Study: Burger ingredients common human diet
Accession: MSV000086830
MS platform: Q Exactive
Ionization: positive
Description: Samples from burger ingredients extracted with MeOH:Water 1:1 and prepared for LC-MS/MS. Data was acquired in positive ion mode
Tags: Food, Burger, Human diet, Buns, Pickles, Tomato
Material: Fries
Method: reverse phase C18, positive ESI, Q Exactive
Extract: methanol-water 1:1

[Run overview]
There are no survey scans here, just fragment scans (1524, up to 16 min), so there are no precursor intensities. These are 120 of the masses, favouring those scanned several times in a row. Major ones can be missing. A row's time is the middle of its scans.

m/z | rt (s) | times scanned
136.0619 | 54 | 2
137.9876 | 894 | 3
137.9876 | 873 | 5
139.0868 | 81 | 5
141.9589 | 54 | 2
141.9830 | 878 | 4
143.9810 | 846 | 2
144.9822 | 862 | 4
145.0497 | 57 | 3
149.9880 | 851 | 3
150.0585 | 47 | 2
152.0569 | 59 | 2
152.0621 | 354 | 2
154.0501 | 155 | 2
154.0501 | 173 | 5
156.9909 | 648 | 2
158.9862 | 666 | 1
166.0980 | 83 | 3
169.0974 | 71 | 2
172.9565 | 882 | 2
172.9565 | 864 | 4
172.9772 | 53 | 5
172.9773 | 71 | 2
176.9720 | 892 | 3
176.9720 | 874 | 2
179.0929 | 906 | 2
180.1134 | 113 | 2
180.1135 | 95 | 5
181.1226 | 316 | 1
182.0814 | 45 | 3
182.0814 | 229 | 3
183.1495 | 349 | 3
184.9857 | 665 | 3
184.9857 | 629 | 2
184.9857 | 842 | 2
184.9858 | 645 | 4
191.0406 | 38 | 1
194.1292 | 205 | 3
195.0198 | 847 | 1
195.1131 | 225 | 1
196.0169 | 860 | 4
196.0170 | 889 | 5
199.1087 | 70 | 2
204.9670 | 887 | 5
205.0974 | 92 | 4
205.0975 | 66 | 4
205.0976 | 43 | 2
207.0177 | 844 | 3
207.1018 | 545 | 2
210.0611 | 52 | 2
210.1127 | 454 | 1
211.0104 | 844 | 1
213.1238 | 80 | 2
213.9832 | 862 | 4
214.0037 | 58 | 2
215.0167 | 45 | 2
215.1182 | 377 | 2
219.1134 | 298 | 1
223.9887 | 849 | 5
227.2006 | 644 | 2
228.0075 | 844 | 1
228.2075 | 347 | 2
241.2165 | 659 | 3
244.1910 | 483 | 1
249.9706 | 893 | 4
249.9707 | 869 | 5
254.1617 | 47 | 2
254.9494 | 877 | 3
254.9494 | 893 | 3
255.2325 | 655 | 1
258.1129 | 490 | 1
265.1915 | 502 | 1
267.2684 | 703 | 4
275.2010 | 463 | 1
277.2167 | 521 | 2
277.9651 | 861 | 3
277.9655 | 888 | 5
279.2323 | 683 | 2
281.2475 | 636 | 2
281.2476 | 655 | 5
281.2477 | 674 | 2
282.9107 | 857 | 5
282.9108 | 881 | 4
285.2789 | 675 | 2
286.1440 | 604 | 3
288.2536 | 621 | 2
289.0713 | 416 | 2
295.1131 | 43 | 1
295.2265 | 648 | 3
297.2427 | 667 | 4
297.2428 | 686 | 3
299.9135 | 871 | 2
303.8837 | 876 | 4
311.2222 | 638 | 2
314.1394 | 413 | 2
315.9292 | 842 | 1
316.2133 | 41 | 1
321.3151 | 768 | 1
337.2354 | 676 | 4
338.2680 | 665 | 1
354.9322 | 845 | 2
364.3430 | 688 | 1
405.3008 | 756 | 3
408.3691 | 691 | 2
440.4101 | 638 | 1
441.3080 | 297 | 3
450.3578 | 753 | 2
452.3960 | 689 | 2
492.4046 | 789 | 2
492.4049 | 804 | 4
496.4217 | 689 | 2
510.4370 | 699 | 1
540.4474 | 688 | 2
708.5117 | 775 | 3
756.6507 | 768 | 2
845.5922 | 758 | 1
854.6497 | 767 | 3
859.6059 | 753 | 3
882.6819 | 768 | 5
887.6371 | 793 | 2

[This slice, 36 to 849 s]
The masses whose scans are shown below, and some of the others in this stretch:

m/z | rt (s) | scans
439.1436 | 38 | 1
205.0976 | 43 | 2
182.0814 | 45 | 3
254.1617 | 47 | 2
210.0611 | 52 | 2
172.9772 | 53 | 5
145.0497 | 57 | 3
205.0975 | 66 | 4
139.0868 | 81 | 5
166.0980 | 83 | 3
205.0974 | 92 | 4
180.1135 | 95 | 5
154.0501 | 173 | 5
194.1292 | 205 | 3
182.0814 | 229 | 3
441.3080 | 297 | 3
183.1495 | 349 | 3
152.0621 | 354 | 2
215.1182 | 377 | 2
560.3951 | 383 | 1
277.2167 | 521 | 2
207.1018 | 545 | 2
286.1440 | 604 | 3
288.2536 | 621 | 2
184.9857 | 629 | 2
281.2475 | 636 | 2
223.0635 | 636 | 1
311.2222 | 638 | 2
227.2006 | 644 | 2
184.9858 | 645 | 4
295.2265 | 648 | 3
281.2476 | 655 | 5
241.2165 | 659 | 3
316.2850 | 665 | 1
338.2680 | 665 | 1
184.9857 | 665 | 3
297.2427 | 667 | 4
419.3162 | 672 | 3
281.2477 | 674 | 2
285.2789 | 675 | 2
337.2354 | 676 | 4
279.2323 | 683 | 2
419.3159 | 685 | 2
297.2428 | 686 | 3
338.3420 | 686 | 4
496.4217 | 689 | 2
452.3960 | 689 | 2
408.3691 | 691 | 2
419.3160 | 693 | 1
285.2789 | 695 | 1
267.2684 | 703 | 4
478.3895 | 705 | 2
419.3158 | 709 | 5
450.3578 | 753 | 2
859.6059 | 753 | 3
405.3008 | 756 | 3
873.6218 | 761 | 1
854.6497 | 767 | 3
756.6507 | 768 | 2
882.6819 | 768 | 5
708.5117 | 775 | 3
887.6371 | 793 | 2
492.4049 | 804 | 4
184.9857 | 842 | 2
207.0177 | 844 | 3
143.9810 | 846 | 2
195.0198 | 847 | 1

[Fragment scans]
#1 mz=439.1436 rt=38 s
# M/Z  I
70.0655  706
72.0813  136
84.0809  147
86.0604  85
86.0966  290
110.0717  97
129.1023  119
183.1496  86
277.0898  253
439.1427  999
Neutral losses: C6H10O5 to 277.0898. Candidate ion formulas, none certain: C22H23N4O4S+, score 0.37. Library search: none.

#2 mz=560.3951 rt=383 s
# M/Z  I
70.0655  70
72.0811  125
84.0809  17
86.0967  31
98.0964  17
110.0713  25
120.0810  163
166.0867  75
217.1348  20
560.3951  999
Tentatively gamma-Chaconine, CC1CCC2C(C)C3C(CC4C5CC=C6CC(OC7OC(CO)C(O)C(O)C7O)CCC6(C)C5CCC43C)N2C1 or a related isomer (C33H53NO6, [M+H]+). Estimated probability 0.70.
Structure candidates for C33H53NO6 [M+H]+, most likely first:
gamma-Chaconine, CC1CCC2C(C)C3C(CC4C5CC=C6CC(OC7OC(CO)C(O)C(O)C7O)CCC6(C)C5CCC43C)N2C1 (45%)
none of these (55%)
Annotated peaks:
70.0655 = C4H8N+
72.0811 = C4H10N+
84.0809 = C5H10N+
86.0967 = C5H12N+
98.0964 = C6H12N+
120.0810 = C8H10N+
166.0867 = C9H12NO2+
560.3951 = C33H54NO6+ (precursor)

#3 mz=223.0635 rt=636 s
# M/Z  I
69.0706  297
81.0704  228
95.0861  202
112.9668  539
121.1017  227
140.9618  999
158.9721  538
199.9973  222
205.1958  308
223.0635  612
No formula scored well. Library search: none.

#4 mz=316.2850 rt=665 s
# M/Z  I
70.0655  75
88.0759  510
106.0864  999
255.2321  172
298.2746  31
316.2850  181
[M+H]+ of C18H37NO3; probably N,N-bis(2-hydroxyethyl)tetradecanamide, CCCCCCCCCCCCCC(=O)N(CCO)CCO or a near isomer. Estimated probability 0.73. Class: Fatty Acyls.
Annotated peaks:
70.0655 = C4H8N+
88.0759 = C4H10NO+
106.0864 = C4H12NO2+
255.2321 = C16H31O2+ loss of C2H7NO
316.2850 = C18H38NO3+ (precursor)

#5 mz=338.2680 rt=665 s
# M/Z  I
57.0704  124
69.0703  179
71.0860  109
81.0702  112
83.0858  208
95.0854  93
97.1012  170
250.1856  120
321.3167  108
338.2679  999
Appears at about the same time as scan 4, and together they fit one molecule, C18H37NO3, as [M+H]+ there and [M+Na]+ here. Without that clue: Composition C20H36NO3+; not identified further. This scan alone may not settle the call. Estimated probability 0.93.
Annotated peaks:
57.0704 = C4H9+
69.0703 = C5H9+
71.0860 = C5H11+
81.0702 = C6H9+
83.0858 = C6H11+
95.0854 = C7H11+
97.1012 = C7H13+
338.2679 = C20H36NO3+ (precursor)

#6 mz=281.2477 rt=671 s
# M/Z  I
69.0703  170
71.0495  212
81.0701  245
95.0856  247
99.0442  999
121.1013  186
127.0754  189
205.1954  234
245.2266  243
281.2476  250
Composition C18H33O2+; not identified further. Estimated probability 1.00.
Structure candidates for C18H32O2 [M+H]+, most likely first:
octadec-9-ene-2,5-dione, CCCCCCCCC=CCCCC(=O)CCC(C)=O (6%)
none of these (94%)
Annotated peaks:
69.0703 = C5H9+
71.0495 = C4H7O+
81.0701 = C6H9+
95.0856 = C7H11+
99.0442 = C5H7O2+
121.1013 = C9H13+
127.0754 = C7H11O2+
205.1954 = C15H25+ loss of C3H8O2
245.2266 = C18H29+ loss of 2 H2O
281.2476 = C18H33O2+ (precursor)

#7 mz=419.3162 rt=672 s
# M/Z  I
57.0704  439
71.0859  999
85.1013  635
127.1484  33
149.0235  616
Ion C26H43O4+; neutral C26H42O4, RDBE 6; structure open.
Annotated peaks:
57.0704 = C4H9+
71.0859 = C5H11+
85.1013 = C6H13+
149.0235 = C8H5O3+

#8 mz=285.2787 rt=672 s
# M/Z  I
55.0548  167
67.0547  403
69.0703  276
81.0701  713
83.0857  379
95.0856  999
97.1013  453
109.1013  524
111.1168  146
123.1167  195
Composition C18H37O2+; not identified further. Estimated probability 1.00. Class: Fatty Acyls.
Annotated peaks:
55.0548 = C4H7+
67.0547 = C5H7+
69.0703 = C5H9+
81.0701 = C6H9+
83.0857 = C6H11+
95.0856 = C7H11+
97.1013 = C7H13+
109.1013 = C8H13+
111.1168 = C8H15+
123.1167 = C9H15+

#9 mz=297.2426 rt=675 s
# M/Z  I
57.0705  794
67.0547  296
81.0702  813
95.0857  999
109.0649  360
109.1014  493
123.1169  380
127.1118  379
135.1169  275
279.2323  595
Composition C18H33O3+; not identified further. Estimated probability 1.00.
Annotated peaks:
57.0705 = C4H9+
67.0547 = C5H7+
81.0702 = C6H9+
95.0857 = C7H11+
109.0649 = C7H9O+
109.1014 = C8H13+
123.1169 = C9H15+
127.1118 = C8H15O+
135.1169 = C10H15+
279.2323 = C18H31O2+ loss of H2O

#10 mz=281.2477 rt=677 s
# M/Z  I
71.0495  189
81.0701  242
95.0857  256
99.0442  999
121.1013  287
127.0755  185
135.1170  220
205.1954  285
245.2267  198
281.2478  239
Composition C18H33O2+; not identified further. Estimated probability 1.00.
Structure candidates for C18H32O2 [M+H]+, most likely first:
octadec-9-ene-2,5-dione, CCCCCCCCC=CCCCC(=O)CCC(C)=O (6%)
none of these (94%)
Annotated peaks:
71.0495 = C4H7O+
81.0701 = C6H9+
95.0857 = C7H11+
99.0442 = C5H7O2+
121.1013 = C9H13+
127.0755 = C7H11O2+
135.1170 = C10H15+
205.1954 = C15H25+ loss of C3H8O2
245.2267 = C18H29+ loss of 2 H2O
281.2478 = C18H33O2+ (precursor)

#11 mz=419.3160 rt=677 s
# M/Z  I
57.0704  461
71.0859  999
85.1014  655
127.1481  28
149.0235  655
Best formula C26H42O4 as [M+H]+; not identified further.
Annotated peaks:
57.0704 = C4H9+
71.0859 = C5H11+
85.1014 = C6H13+
149.0235 = C8H5O3+

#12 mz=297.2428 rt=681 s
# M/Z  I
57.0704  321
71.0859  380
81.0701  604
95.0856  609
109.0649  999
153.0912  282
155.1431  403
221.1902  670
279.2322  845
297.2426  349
Composition C18H33O3+; not identified further. Estimated probability 0.99.
Annotated peaks:
57.0704 = C4H9+
71.0859 = C5H11+
81.0701 = C6H9+
95.0856 = C7H11+
109.0649 = C7H9O+
153.0912 = C9H13O2+
155.1431 = C10H19O+
221.1902 = C15H25O+ loss of C3H8O2
279.2322 = C18H31O2+ loss of H2O
297.2426 = C18H33O3+ (precursor)

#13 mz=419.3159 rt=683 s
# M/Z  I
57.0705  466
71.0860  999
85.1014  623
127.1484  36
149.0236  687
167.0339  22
Level 4: C26H42O4 | [M+H]+.
Annotated peaks:
57.0705 = C4H9+
71.0860 = C5H11+
85.1014 = C6H13+
149.0236 = C8H5O3+

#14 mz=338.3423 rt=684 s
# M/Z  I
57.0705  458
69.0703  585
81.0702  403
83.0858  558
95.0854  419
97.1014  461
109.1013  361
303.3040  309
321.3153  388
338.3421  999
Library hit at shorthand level: FA 22:1 amide | C22H43NO | [M+H]+. The chain is known only by its carbons and double bonds. (fatty acid amide).
Annotated peaks:
57.0705 = C4H9+
69.0703 = C5H9+
81.0702 = C6H9+
83.0858 = C6H11+
95.0854 = C7H11+
97.1014 = C7H13+
109.1013 = C8H13+
303.3040 = C22H39+ loss of H2O + NH3
321.3153 = C22H41O+ loss of NH3
338.3421 = C22H44NO+ (precursor)

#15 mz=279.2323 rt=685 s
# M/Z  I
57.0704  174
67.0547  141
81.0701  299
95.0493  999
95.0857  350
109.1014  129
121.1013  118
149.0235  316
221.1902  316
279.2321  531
Composition C18H31O2+; not identified further. Estimated probability 0.99.
Annotated peaks:
57.0704 = C4H9+
67.0547 = C5H7+
81.0701 = C6H9+
95.0493 = C6H7O+
95.0857 = C7H11+
109.1014 = C8H13+
121.1013 = C9H13+
221.1902 = C15H25O+ loss of C3H6O
279.2321 = C18H31O2+ (precursor)

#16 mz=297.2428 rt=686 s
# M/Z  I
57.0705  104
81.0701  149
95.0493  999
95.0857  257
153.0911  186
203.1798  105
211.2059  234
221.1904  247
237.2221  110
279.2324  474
Composition C18H33O3+; not identified further. Estimated probability 0.98.
Annotated peaks:
57.0705 = C4H9+
81.0701 = C6H9+
95.0493 = C6H7O+
95.0857 = C7H11+
153.0911 = C9H13O2+
203.1798 = C15H23+
211.2059 = C14H27O+ loss of C4H6O2
221.1904 = C15H25O+ loss of C3H8O2
237.2221 = C16H29O+ loss of C2H4O2
279.2324 = C18H31O2+ loss of H2O

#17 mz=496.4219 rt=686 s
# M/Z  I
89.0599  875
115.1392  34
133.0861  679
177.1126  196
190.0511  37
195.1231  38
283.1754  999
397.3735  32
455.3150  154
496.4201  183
Likely formula C26H54O7 ([M+NH4]+, ion C26H58NO7+). Estimated probability 0.90. Class: Organooxygen compounds.
Annotated peaks:
283.1754 = C12H27O7+
496.4201 = C26H58NO7+ (precursor)

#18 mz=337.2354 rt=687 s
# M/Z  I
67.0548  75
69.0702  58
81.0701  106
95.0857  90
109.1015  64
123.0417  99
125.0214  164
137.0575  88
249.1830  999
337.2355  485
Composition C18H34NaO4+; not identified further. This ion alone may not settle the call. Estimated probability 0.92.
Annotated peaks:
67.0548 = C5H7+
69.0702 = C5H9+
81.0701 = C6H9+
95.0857 = C7H11+
109.1015 = C8H13+
123.0417 = C5H8NaO2+
125.0214 = C4H6NaO3+
137.0575 = C6H10NaO2+
249.1830 = C14H26NaO2+ loss of C4H8O2
337.2355 = C18H34NaO4+ (precursor)

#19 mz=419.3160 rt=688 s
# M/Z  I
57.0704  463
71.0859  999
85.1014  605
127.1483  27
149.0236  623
Formula only (level 4): C26H42O4, [M+H]+.
Annotated peaks:
57.0704 = C4H9+
71.0859 = C5H11+
85.1014 = C6H13+
149.0236 = C8H5O3+

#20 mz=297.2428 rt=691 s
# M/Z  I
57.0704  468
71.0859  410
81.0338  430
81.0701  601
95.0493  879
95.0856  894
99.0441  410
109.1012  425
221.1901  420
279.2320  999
Composition C18H33O3+; not identified further. Estimated probability 1.00.
Annotated peaks:
57.0704 = C4H9+
71.0859 = C5H11+
81.0338 = C5H5O+
81.0701 = C6H9+
95.0493 = C6H7O+
95.0856 = C7H11+
99.0441 = C5H7O2+
109.1012 = C8H13+
221.1901 = C15H25O+ loss of C3H8O2
279.2320 = C18H31O2+ loss of H2O

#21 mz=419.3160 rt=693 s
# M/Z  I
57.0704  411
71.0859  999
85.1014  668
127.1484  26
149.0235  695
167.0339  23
Formula only (level 4): C26H42O4, [M+H]+.
Annotated peaks:
57.0704 = C4H9+
71.0859 = C5H11+
85.1014 = C6H13+
149.0235 = C8H5O3+

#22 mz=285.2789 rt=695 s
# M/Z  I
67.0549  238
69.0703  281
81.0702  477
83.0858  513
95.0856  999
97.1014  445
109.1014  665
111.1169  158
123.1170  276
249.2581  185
Composition C18H37O2+; not identified further. Estimated probability 1.00. Class: Fatty Acyls.
Annotated peaks:
67.0549 = C5H7+
69.0703 = C5H9+
81.0702 = C6H9+
83.0858 = C6H11+
95.0856 = C7H11+
97.1014 = C7H13+
109.1014 = C8H13+
111.1169 = C8H15+
123.1170 = C9H15+
249.2581 = C18H33+ loss of 2 H2O

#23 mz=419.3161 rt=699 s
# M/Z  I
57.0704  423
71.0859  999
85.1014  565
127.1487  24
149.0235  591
Formula only (level 4): C26H42O4, [M+H]+.
Annotated peaks:
57.0704 = C4H9+
71.0859 = C5H11+
85.1014 = C6H13+
149.0235 = C8H5O3+

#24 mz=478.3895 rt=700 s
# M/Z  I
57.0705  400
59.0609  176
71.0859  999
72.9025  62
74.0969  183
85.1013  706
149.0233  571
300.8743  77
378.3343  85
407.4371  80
Likely formula C29H48O4 ([M+NH4]+, ion C29H52NO4+). Estimated probability 0.90. Class: Benzene and substituted derivatives.
Structure candidates for C29H48O4 [M+NH4]+, most likely first:
1-O-decyl 2-O-undecyl benzene-1,2-dicarboxylate, CCCCCCCCCCCOC(=O)c1ccccc1C(=O)OCCCCCCCCCC (16%)
CC(C)CCCCCCCCOC(=O)c1ccccc1C(=O)OCCCCCCCC(C)C (4%)
none of these (80%)
Annotated peaks:
57.0705 = C4H9+
71.0859 = C5H11+
85.1013 = C6H13+
149.0233 = C8H5O3+

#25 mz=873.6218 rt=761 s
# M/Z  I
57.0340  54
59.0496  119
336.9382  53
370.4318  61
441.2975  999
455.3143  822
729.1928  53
No formula scored well. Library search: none.

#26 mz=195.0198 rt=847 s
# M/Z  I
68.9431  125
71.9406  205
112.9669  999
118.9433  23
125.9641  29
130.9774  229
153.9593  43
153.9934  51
Likely inorganic or metal-containing ion. Estimated probability 0.80.

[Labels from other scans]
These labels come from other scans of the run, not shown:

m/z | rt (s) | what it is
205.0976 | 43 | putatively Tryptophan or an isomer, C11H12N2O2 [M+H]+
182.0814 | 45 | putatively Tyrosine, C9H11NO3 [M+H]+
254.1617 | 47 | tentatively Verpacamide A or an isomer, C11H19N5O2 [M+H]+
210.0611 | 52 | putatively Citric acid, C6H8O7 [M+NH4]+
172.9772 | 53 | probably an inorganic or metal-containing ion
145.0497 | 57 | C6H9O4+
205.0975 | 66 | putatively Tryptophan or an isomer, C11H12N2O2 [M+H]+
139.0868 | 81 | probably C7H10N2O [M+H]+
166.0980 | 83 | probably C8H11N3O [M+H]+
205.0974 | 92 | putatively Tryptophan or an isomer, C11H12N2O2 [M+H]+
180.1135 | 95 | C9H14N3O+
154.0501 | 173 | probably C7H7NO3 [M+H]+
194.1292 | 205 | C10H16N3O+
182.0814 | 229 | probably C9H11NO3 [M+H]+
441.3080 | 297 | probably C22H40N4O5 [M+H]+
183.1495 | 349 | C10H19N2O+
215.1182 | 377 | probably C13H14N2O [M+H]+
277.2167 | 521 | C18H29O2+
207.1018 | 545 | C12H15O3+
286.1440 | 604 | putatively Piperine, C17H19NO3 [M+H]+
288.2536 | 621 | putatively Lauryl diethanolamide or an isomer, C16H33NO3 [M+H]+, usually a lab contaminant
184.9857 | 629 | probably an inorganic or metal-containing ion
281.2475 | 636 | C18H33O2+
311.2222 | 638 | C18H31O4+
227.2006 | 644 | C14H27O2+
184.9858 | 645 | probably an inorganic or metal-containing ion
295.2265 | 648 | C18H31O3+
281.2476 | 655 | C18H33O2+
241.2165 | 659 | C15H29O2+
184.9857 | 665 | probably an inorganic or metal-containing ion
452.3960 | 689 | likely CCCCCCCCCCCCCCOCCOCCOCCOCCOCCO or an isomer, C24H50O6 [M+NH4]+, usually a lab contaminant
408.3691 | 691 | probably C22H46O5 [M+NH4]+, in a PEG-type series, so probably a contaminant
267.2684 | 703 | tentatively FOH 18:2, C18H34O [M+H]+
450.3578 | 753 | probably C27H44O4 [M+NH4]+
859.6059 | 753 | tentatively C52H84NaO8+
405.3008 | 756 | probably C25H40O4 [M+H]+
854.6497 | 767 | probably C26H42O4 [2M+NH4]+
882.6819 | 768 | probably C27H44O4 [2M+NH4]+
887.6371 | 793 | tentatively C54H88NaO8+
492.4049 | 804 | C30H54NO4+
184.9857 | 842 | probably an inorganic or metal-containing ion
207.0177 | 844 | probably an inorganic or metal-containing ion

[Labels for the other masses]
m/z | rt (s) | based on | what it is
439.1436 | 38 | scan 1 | not assigned
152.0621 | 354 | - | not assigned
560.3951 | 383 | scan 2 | tentatively gamma-Chaconine or an isomer, C33H53NO6 [M+H]+
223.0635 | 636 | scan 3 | not assigned
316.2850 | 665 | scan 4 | likely N,N-bis(2-hydroxyethyl)tetradecanamide or an isomer, C18H37NO3 [M+H]+, usually a lab contaminant
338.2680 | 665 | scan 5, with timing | probably C20H36NO3+, though it may just be [M+Na]+ of the molecule that gives 316.2850 (likely N,N-bis(2-hydroxyethyl)tetradecanamide or an isomer), usually a lab contaminant
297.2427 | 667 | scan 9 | C18H33O3+
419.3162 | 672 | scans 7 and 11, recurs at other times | probably C26H42O4 [M+H]+ (perhaps background, or a peak's tail)
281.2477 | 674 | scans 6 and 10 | C18H33O2+
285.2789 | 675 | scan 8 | C18H37O2+
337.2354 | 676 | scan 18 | probably C18H34NaO4+
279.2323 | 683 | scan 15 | C18H31O2+
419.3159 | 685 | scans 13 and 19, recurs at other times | probably C26H42O4 [M+H]+ (perhaps background, or a peak's tail)
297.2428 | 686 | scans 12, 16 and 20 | C18H33O3+
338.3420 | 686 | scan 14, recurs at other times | putatively FA 22:1 amide, C22H43NO [M+H]+, usually a lab contaminant (perhaps background, or a peak's tail)
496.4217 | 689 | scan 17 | probably C26H54O7 [M+NH4]+, in a PEG-type series, so probably a contaminant
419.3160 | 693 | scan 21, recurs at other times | probably C26H42O4 [M+H]+ (perhaps background, or a peak's tail)
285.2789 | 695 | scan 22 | C18H37O2+
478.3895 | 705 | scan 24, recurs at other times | probably C29H48O4 [M+NH4]+ (perhaps background, or a peak's tail)
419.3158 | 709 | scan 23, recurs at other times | probably C26H42O4 [M+H]+ (perhaps background, or a peak's tail)
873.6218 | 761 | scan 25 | not assigned
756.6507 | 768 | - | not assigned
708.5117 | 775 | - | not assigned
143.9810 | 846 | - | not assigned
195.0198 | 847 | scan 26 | probably an inorganic or metal-containing ion